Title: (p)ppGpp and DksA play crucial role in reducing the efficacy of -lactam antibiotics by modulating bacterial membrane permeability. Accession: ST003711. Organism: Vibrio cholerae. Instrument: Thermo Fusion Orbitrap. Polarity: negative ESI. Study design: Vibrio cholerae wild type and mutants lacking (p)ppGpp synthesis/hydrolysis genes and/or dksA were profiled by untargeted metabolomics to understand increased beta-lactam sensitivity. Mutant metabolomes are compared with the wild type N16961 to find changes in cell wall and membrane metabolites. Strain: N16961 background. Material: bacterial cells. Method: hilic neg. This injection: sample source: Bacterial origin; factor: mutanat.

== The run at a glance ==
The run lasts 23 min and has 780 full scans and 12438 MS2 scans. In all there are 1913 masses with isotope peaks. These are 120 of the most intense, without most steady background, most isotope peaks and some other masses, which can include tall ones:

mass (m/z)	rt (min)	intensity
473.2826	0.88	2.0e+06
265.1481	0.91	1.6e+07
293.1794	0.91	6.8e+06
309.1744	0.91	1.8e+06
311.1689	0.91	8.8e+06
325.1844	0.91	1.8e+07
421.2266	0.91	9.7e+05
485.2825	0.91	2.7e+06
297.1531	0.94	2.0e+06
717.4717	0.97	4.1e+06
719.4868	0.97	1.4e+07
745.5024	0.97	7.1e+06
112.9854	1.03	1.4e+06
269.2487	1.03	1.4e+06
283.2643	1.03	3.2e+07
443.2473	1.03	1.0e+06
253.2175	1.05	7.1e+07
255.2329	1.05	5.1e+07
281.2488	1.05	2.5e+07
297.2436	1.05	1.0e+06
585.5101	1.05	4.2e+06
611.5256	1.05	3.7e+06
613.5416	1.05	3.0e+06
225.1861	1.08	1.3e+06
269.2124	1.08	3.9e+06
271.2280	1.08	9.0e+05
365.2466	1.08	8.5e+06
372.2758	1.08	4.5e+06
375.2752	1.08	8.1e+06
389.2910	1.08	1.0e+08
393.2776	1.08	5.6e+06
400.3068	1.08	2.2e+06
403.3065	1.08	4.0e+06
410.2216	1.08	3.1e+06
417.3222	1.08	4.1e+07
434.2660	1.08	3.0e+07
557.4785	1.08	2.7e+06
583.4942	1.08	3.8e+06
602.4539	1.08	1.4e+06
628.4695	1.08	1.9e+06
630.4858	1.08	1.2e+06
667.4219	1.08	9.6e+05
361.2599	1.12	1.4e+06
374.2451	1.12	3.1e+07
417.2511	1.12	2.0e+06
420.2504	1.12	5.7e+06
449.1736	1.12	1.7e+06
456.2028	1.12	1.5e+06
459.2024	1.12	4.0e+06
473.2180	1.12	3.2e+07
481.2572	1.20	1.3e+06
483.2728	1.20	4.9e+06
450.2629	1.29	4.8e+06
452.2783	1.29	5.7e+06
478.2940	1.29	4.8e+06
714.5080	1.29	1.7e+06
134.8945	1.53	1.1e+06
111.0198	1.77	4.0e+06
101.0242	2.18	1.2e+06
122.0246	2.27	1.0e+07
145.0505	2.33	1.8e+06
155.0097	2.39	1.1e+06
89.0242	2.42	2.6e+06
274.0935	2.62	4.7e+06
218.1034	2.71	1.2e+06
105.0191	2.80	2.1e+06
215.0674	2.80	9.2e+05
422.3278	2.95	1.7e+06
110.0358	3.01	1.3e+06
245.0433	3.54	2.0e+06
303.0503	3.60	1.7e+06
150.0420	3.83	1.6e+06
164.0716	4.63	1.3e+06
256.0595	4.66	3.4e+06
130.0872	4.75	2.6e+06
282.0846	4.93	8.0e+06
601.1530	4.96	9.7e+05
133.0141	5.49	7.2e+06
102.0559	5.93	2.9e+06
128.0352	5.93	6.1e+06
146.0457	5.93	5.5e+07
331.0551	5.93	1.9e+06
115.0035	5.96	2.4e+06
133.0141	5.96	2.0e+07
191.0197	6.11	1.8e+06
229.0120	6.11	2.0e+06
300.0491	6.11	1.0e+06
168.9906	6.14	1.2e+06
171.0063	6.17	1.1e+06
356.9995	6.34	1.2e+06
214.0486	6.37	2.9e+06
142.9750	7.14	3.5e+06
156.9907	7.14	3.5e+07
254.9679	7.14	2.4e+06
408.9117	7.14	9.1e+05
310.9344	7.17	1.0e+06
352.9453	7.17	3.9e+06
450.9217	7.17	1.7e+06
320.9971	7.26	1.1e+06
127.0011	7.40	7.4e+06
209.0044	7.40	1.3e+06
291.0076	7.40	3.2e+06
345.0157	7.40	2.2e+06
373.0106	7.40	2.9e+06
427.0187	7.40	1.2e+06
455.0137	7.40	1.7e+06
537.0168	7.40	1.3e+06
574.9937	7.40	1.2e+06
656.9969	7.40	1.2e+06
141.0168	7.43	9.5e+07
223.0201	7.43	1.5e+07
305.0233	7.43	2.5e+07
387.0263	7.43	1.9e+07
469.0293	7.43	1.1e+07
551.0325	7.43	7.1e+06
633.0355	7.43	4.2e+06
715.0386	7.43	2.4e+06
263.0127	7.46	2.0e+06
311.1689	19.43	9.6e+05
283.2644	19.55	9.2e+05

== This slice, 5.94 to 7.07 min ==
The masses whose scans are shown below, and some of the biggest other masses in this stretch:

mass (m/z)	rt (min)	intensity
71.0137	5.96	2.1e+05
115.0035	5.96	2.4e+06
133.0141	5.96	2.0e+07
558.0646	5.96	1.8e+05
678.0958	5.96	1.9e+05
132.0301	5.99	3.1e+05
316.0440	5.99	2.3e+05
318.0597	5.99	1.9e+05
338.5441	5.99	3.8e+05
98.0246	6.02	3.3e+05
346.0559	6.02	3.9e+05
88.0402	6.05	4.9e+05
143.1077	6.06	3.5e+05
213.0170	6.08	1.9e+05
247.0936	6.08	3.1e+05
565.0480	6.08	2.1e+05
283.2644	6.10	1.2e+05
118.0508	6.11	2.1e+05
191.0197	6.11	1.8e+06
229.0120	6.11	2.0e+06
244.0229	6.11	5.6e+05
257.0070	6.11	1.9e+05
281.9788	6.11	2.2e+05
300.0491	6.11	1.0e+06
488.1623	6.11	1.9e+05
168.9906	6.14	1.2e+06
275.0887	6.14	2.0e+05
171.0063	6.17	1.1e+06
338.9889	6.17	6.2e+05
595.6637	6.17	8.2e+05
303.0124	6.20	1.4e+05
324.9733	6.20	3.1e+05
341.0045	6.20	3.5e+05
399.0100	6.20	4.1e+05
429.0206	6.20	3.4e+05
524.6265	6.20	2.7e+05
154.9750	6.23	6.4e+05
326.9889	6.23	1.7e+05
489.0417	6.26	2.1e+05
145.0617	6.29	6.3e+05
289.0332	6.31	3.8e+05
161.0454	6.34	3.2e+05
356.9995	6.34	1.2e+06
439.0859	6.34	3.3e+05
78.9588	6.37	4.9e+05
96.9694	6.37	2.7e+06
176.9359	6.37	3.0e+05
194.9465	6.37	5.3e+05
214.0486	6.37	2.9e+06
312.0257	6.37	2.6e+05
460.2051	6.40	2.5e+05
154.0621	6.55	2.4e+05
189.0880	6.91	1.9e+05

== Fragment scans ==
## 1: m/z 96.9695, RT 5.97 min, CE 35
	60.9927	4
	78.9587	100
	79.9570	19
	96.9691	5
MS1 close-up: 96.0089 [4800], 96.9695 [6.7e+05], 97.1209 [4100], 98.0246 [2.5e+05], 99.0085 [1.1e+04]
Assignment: Ion formula H2O4P-; adduct and structure open. Possibly formed in the source. Estimated probability 0.97.
Annotated peaks:
  78.9587: O3P- (H2O lost)
  96.9691: H2O4P- (precursor)

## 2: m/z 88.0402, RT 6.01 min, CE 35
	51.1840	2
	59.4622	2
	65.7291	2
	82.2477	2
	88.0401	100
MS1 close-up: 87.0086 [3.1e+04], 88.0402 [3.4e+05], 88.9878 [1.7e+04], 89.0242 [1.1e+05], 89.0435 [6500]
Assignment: Ion formula probably C3H6NO2-. Possibly formed in the source.

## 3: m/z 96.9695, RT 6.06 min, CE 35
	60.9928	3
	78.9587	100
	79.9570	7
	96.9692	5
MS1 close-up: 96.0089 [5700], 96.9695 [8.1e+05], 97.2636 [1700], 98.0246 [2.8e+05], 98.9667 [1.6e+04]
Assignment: Ion formula H2O4P-; adduct and structure open. Possibly formed in the source. Estimated probability 0.97.
Annotated peaks:
  78.9587: O3P- (H2O lost)
  96.9692: H2O4P- (precursor)

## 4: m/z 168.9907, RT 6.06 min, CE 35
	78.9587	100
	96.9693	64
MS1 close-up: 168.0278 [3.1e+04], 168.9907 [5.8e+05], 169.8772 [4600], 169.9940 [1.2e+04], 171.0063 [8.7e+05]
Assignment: [M-H]- of C3H7O6P; best candidate, uncertain: Glyceraldehyde 3-phosphate, O=CC(O)COP(=O)(O)O. Estimated probability 0.61.
Candidates for C3H7O6P [M-H]-, with the chance of each:
  Glyceraldehyde 3-phosphate, O=CC(O)COP(=O)(O)O (61%)
  not listed (39%)
Annotated peaks:
  78.9587: O3P- (C3H6O3 lost)
  96.9693: H2O4P- (C3H4O2 lost)

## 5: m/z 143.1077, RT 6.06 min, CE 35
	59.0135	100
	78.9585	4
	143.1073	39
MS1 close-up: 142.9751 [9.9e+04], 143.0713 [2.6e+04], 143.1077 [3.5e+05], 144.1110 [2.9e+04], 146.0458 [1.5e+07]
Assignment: Ion C8H15O2-, likely [M-H]- of C8H16O2; structure open. Estimated probability 0.95.
Candidates for C8H16O2 [M-H]-, with the chance of each:
  Hexyl acetate, CCCCCCOC(C)=O (25%)
  not listed (75%)
Annotated peaks:
  59.0135: C2H3O2- (C6H12 lost)
  143.1073: C8H15O2- (precursor)

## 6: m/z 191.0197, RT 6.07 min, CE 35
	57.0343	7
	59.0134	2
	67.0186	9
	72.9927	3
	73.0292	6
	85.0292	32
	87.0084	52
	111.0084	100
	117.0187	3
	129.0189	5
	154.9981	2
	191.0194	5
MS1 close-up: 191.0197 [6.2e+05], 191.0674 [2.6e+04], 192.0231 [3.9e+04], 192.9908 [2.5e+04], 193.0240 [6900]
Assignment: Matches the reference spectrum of Citric acid. Formula C6H8O7, ion [M-H]-, structure O=C(O)CC(O)(CC(=O)O)C(=O)O.
Annotated peaks:
  57.0343: C3H5O-
  59.0134: C2H3O2- acetate or sugar cross-ring ion
  67.0186: C4H3O-
  85.0292: C4H5O2-
  87.0084: C3H3O3-
  111.0084: C5H3O3- (CH4O4 lost)
  129.0189: C5H5O4- (CH2O3 lost)
  191.0194: C6H7O7- (precursor)

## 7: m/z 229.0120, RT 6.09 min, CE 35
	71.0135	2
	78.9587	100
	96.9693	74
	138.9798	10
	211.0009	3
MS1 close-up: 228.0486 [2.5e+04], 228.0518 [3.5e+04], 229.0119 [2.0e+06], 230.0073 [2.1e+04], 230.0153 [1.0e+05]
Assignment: [M-H]- of C5H11O8P; best candidate, uncertain: Ribose-5-phosphate, O=CC(O)C(O)C(O)COP(=O)(O)O. Estimated probability 0.59.
Candidates for C5H11O8P [M-H]-, with the chance of each:
  Ribose-5-phosphate, O=CC(O)C(O)C(O)COP(=O)(O)O (59%)
  Ribose 5-phosphate, O=P(O)(O)OCC1OC(O)C(O)C1O (8%)
  not listed (33%)
Annotated peaks:
  78.9587: O3P-
  96.9693: H2O4P-
  138.9798: C2H4O5P- (C3H6O3 lost)

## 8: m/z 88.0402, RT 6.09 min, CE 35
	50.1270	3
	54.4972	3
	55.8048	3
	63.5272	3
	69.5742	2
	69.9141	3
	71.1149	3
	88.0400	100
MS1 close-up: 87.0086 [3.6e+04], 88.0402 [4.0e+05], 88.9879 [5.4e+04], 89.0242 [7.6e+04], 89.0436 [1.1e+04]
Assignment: Ion formula probably C3H6NO2-. Possibly formed in the source.

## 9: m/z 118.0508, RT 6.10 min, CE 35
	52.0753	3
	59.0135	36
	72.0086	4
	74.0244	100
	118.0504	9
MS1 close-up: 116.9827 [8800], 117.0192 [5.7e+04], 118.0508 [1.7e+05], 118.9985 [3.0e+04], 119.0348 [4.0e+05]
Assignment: [M-H]- of C4H9NO3; best candidate, uncertain: threonine, CC(O)C(N)C(=O)O. Estimated probability 0.70.
Candidates for C4H9NO3 [M-H]-, with the chance of each:
  threonine, CC(O)C(N)C(=O)O (70%)
  not listed (30%)
Annotated peaks:
  59.0135: C2H3O2- (C2H5NO lost)
  74.0244: C2H4NO2- (C2H4O lost)
  118.0504: C4H8NO3- (precursor)

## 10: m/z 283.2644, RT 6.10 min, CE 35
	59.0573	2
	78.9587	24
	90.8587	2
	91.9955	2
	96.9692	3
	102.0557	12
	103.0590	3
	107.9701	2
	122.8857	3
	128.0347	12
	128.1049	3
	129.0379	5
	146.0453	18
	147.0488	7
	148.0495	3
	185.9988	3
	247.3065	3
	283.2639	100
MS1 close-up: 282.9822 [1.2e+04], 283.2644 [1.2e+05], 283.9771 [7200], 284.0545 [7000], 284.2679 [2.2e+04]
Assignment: Ion formula probably C18H35O2-.

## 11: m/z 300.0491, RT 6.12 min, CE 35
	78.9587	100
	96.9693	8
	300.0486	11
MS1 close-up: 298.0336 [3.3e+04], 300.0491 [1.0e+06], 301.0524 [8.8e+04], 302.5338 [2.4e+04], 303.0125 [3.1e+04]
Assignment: [M-H]- of C8H16NO9P; best candidate, uncertain: N-Acetyl-D-Glucosamine 6-Phosphate, CC(=O)NC1C(O)OC(COP(=O)(O)O)C(O)C1O. Estimated probability 0.59.
Candidates for C8H16NO9P [M-H]-, with the chance of each:
  N-Acetyl-D-Glucosamine 6-Phosphate, CC(=O)NC1C(O)OC(COP(=O)(O)O)C(O)C1O (59%)
  CC(=O)NC(C=O)C(O)C(O)C(O)COP(=O)(O)O (7%)
  not listed (34%)
Annotated peaks:
  78.9587: O3P-
  96.9693: H2O4P-
  300.0486: C8H15NO9P- (precursor)

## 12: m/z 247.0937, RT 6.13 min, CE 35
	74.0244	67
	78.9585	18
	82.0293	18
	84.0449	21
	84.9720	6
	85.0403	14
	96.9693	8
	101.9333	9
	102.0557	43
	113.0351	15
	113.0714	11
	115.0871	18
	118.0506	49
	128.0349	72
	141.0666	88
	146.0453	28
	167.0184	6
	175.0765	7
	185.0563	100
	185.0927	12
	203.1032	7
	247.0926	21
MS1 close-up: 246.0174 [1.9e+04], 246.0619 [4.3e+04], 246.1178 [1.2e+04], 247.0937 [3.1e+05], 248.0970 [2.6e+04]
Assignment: Ion C9H15N2O6-, likely [M-H]- of C9H16N2O6; structure open. Estimated probability 0.99. Likely class: Carboxylic acids and derivatives.
Candidates for C9H16N2O6 [M-H]-, with the chance of each:
  Thr-Glu, CC(O)C(N)C(=O)NC(CCC(=O)O)C(=O)O (18%)
  Glu-Thr, CC(O)C(NC(=O)C(N)CCC(=O)O)C(=O)O (12%)
  not listed (70%)
Annotated peaks:
  74.0244: C2H4NO2-
  82.0293: C4H4NO-
  84.0449: C4H6NO-
  85.0403: C3H5N2O-
  102.0557: C4H8NO2-
  113.0351: C4H5N2O2-
  113.0714: C5H9N2O-
  115.0871: C5H11N2O-
  118.0506: C4H8NO3-
  128.0349: C5H6NO3-
  141.0666: C6H9N2O2-
  146.0453: C5H8NO4-
  185.0563: C7H9N2O4- (C2H6O2 lost)
  185.0927: C8H13N2O3- (CH2O3 lost)
  203.1032: C8H15N2O4- (CO2 lost)
  247.0926: C9H15N2O6- (precursor)

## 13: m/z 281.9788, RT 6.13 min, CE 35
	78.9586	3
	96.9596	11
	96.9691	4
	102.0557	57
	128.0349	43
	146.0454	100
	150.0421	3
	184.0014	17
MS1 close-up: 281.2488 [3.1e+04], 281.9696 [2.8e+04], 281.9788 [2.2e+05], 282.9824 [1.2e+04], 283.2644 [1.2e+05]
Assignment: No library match. No confident formula. Losses from the precursor: H3PO4 to 184.0014.

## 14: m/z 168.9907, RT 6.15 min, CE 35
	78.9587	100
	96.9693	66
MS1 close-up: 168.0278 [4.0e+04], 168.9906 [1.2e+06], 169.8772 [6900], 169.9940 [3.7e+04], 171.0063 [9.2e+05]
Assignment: Ion C3H6O6P-, likely [M-H]- of C3H7O6P; structure open. Estimated probability 1.00.
Candidates for C3H7O6P [M-H]-, with the chance of each:
  Glyceraldehyde 3-phosphate, O=CC(O)COP(=O)(O)O (31%)
  not listed (69%)
Annotated peaks:
  78.9587: O3P- (C3H6O3 lost)
  96.9693: H2O4P- (C3H4O2 lost)

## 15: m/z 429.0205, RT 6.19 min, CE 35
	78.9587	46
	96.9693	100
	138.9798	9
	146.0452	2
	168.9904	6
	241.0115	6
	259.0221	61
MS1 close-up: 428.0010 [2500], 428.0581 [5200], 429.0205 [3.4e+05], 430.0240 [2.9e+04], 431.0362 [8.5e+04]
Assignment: Ion formula probably C9H19O15P2-. Estimated probability 0.85.
Annotated peaks:
  78.9587: O3P-
  96.9693: H2O4P-
  138.9798: C2H4O5P-
  168.9904: C3H6O6P-
  241.0115: C6H10O8P-
  259.0221: C6H12O9P-

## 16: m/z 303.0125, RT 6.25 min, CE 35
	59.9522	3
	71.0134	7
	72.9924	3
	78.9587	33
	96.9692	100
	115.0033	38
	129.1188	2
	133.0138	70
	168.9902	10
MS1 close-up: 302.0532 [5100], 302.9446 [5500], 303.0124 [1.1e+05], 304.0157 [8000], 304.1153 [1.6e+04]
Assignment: Ion formula C7H12O11P-; adduct and structure open. Estimated probability 1.00.
Annotated peaks:
  71.0134: C3H3O2-
  78.9587: O3P-
  96.9692: H2O4P-
  115.0033: C4H3O4-
  133.0138: C4H5O5-
  168.9902: C3H6O6P-

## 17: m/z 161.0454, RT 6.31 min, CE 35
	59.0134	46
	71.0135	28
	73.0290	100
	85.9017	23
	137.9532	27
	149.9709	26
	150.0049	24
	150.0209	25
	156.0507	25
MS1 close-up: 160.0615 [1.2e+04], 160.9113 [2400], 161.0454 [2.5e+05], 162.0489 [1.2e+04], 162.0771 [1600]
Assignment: Ion formula C6H9O5-; adduct and structure open. Estimated probability 0.98.
Annotated peaks:
  59.0134: C2H3O2-
  71.0135: C3H3O2- (C3H6O3 lost)
  73.0290: C3H5O2- (C3H4O3 lost)

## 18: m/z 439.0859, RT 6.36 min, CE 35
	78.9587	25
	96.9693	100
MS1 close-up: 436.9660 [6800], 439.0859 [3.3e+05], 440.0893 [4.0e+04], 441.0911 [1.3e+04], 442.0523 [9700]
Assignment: Ion C12H24O15P-, likely [M-H]- of C12H25O15P; structure open. Estimated probability 0.98.
Candidates for C12H25O15P [M-H]-, with the chance of each:
  O=P(O)(O)OC(O)C(O)C(O)C(O)C(O)COC1OC(CO)C(O)C(O)C1O (in silico) (7%)
  O=P(O)(O)OCC(O)C(O)C(O)C(O)C(O)OCC1OC(O)C(O)C(O)C1O (in silico) (3%)
  not listed (90%)
Annotated peaks:
  78.9587: O3P-
  96.9693: H2O4P-

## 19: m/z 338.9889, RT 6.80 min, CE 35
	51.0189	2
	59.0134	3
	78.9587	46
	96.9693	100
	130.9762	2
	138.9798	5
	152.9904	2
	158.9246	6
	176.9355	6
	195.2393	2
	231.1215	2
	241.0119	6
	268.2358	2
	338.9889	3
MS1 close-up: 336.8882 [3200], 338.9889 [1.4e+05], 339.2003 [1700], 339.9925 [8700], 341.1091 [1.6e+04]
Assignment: This mass peaks at the same time as that of scan 4, and the two masses fit one molecule, C3H7O6P, as [M-H]- there and [2M-H]- here. The ion is then C6H13O12P2-.
Annotated peaks:
  78.9587: O3P-
  96.9693: H2O4P-
  138.9798: C2H4O5P-
  241.0119: C6H10O8P- (H3PO4 lost)
  338.9889: C6H13O12P2- (precursor)

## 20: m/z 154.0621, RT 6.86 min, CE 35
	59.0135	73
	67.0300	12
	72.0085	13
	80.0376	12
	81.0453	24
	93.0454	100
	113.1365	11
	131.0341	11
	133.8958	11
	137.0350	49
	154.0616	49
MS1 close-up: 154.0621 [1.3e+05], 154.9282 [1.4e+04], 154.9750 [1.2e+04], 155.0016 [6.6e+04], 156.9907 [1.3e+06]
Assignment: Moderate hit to histidine, NC(Cc1cnc[nH]1)C(=O)O; C6H9N3O2 as [M-H]-. The formula is firmer than the structure.
Annotated peaks:
  67.0300: C3H3N2- (C3H5NO2 lost)
  72.0085: C2H2NO2- (C4H6N2 lost)
  80.0376: C4H4N2-•
  81.0453: C4H5N2- (C2H3NO2 lost)
  93.0454: C5H5N2- (CH3NO2 lost)
  137.0350: C6H5N2O2- (NH3 lost)
  154.0616: C6H8N3O2- (precursor)

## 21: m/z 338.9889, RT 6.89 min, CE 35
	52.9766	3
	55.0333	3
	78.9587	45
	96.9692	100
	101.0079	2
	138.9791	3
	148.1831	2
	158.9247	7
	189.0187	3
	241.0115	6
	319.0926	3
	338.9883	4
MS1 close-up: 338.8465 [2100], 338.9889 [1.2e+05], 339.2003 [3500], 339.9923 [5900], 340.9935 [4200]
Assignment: This mass peaks at the same time as that of scan 4, and the two masses fit one molecule, C3H7O6P, as [M-H]- there and [2M-H]- here. That would make the ion C6H13O12P2-.
Annotated peaks:
  78.9587: O3P-
  96.9692: H2O4P-
  241.0115: C6H10O8P- (H3PO4 lost)
  338.9883: C6H13O12P2- (precursor)

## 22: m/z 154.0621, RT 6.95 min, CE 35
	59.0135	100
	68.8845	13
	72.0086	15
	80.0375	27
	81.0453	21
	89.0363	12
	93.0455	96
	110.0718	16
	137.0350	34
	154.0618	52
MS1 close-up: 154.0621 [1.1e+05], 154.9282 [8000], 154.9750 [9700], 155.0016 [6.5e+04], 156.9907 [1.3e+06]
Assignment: Best structure, with high confidence: histidine, NC(Cc1c[nH]cn1)C(=O)O (C6H9N3O2, [M-H]-). Estimated probability 0.90.
Candidates for C6H9N3O2 [M-H]-, with the chance of each:
  histidine, NC(Cc1c[nH]cn1)C(=O)O (90%)
  not listed (10%)
Annotated peaks:
  59.0135: C2H3O2- acetate or sugar cross-ring ion
  72.0086: C2H2NO2- (C4H6N2 lost)
  80.0375: C4H4N2-•
  81.0453: C4H5N2- (C2H3NO2 lost)
  89.0363: C2H5N2O2- (C4H3N lost)
  93.0455: C5H5N2- (CH3NO2 lost)
  110.0718: C5H8N3- (CO2 lost)
  137.0350: C6H5N2O2- (NH3 lost)
  154.0618: C6H8N3O2- (precursor)

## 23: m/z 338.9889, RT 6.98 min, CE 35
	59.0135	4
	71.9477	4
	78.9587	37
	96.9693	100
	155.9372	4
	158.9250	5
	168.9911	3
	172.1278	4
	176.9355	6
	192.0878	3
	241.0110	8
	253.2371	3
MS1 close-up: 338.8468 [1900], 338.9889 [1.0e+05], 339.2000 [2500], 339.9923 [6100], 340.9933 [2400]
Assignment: This mass peaks at the same time as that of scan 4, and the two masses fit one molecule, C3H7O6P, as [M-H]- there and [2M-H]- here. The ion is then C6H13O12P2-.
Annotated peaks:
  59.0135: C2H3O2-
  78.9587: O3P-
  96.9693: H2O4P-
  241.0110: C6H10O8P- (H3PO4 lost)

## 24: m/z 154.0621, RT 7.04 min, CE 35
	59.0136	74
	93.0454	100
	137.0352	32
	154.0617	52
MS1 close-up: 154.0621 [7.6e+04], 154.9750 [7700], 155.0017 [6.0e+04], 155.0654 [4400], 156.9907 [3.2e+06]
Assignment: Ion C6H8N3O2-, likely [M-H]- of C6H9N3O2; structure open. Estimated probability 0.99. Likely class: Carboxylic acids and derivatives.
Candidates for C6H9N3O2 [M-H]-, with the chance of each:
  histidine, NC(Cc1c[nH]cn1)C(=O)O (18%)
  3-amino-3-(1H-imidazol-5-yl)propanoic acid, NC(CC(=O)O)c1cnc[nH]1 (15%)
  2-(2-amino-1H-pyrimidin-2-yl)acetic acid, NC1(CC(=O)O)N=CC=CN1 (5%)
  2-(2-amino-1H-pyrazin-2-yl)acetic acid, NC1(CC(=O)O)C=NC=CN1 (3%)
  not listed (59%)
Annotated peaks:
  59.0136: C2H3O2- (C4H5N3 lost)
  93.0454: C5H5N2- (CH3NO2 lost)
  137.0352: C6H5N2O2- (NH3 lost)
  154.0617: C6H8N3O2- (precursor)

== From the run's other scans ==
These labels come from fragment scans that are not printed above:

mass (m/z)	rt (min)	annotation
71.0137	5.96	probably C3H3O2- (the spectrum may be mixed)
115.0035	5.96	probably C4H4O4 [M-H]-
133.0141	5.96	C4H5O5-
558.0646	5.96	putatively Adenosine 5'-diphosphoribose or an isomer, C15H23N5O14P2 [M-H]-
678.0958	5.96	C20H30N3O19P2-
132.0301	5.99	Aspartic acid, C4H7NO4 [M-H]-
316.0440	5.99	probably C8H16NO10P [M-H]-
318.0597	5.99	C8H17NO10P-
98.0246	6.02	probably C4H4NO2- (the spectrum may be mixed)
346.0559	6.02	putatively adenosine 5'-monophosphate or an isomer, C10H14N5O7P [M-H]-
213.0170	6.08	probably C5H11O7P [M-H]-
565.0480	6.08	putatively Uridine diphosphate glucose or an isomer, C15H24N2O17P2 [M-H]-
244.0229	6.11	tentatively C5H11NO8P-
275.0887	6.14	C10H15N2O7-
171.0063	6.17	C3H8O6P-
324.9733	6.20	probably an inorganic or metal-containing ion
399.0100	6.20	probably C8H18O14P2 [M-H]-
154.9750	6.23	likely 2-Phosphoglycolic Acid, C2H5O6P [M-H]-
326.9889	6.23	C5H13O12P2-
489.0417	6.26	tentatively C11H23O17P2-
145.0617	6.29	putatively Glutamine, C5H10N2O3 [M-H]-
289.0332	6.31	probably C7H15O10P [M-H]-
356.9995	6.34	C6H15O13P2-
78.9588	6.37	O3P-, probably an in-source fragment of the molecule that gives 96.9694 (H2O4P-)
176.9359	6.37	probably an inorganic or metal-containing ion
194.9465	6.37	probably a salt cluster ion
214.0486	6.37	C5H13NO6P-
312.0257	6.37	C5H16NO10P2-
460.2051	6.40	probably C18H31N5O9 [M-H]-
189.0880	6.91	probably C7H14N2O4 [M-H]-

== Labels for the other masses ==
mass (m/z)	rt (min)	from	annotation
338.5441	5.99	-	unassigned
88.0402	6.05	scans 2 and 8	tentatively C3H6NO2-
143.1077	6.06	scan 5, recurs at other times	probably C8H16O2 [M-H]- (perhaps background, or a peak's tail)
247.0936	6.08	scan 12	probably C9H16N2O6 [M-H]-
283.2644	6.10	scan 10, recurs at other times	tentatively C18H35O2- (perhaps background, or a peak's tail)
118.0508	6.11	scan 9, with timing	tentatively threonine, C4H9NO3 [M-H]-, though it may just be an in-source fragment of the molecule that gives 247.0936 (C9H16N2O6)
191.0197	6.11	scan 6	putatively Citric acid, C6H8O7 [M-H]-
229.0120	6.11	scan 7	tentatively Ribose-5-phosphate, C5H11O8P [M-H]-
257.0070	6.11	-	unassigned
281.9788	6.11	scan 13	unassigned
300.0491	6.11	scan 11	tentatively N-Acetyl-D-Glucosamine 6-Phosphate, C8H16NO9P [M-H]-
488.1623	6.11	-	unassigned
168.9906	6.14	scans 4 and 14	tentatively Glyceraldehyde 3-phosphate, C3H7O6P [M-H]-
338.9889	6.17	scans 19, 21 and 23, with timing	probably [2M-H]- of the molecule that gives 168.9906 (tentatively Glyceraldehyde 3-phosphate)
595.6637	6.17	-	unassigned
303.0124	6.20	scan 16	C7H12O11P-
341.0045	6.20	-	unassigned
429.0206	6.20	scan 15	tentatively C9H19O15P2-
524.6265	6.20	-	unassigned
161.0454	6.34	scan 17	C6H9O5-
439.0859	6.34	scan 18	probably C12H25O15P [M-H]-
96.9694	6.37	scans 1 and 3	probably H2O4P-
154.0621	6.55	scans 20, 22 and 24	histidine, C6H9N3O2 [M-H]-

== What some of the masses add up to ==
- At 6.14 min, 2 masses probably come from one molecule, tentatively Glyceraldehyde 3-phosphate (C3H7O6P): 168.9906 [M-H]- and 338.9889 [2M-H]-.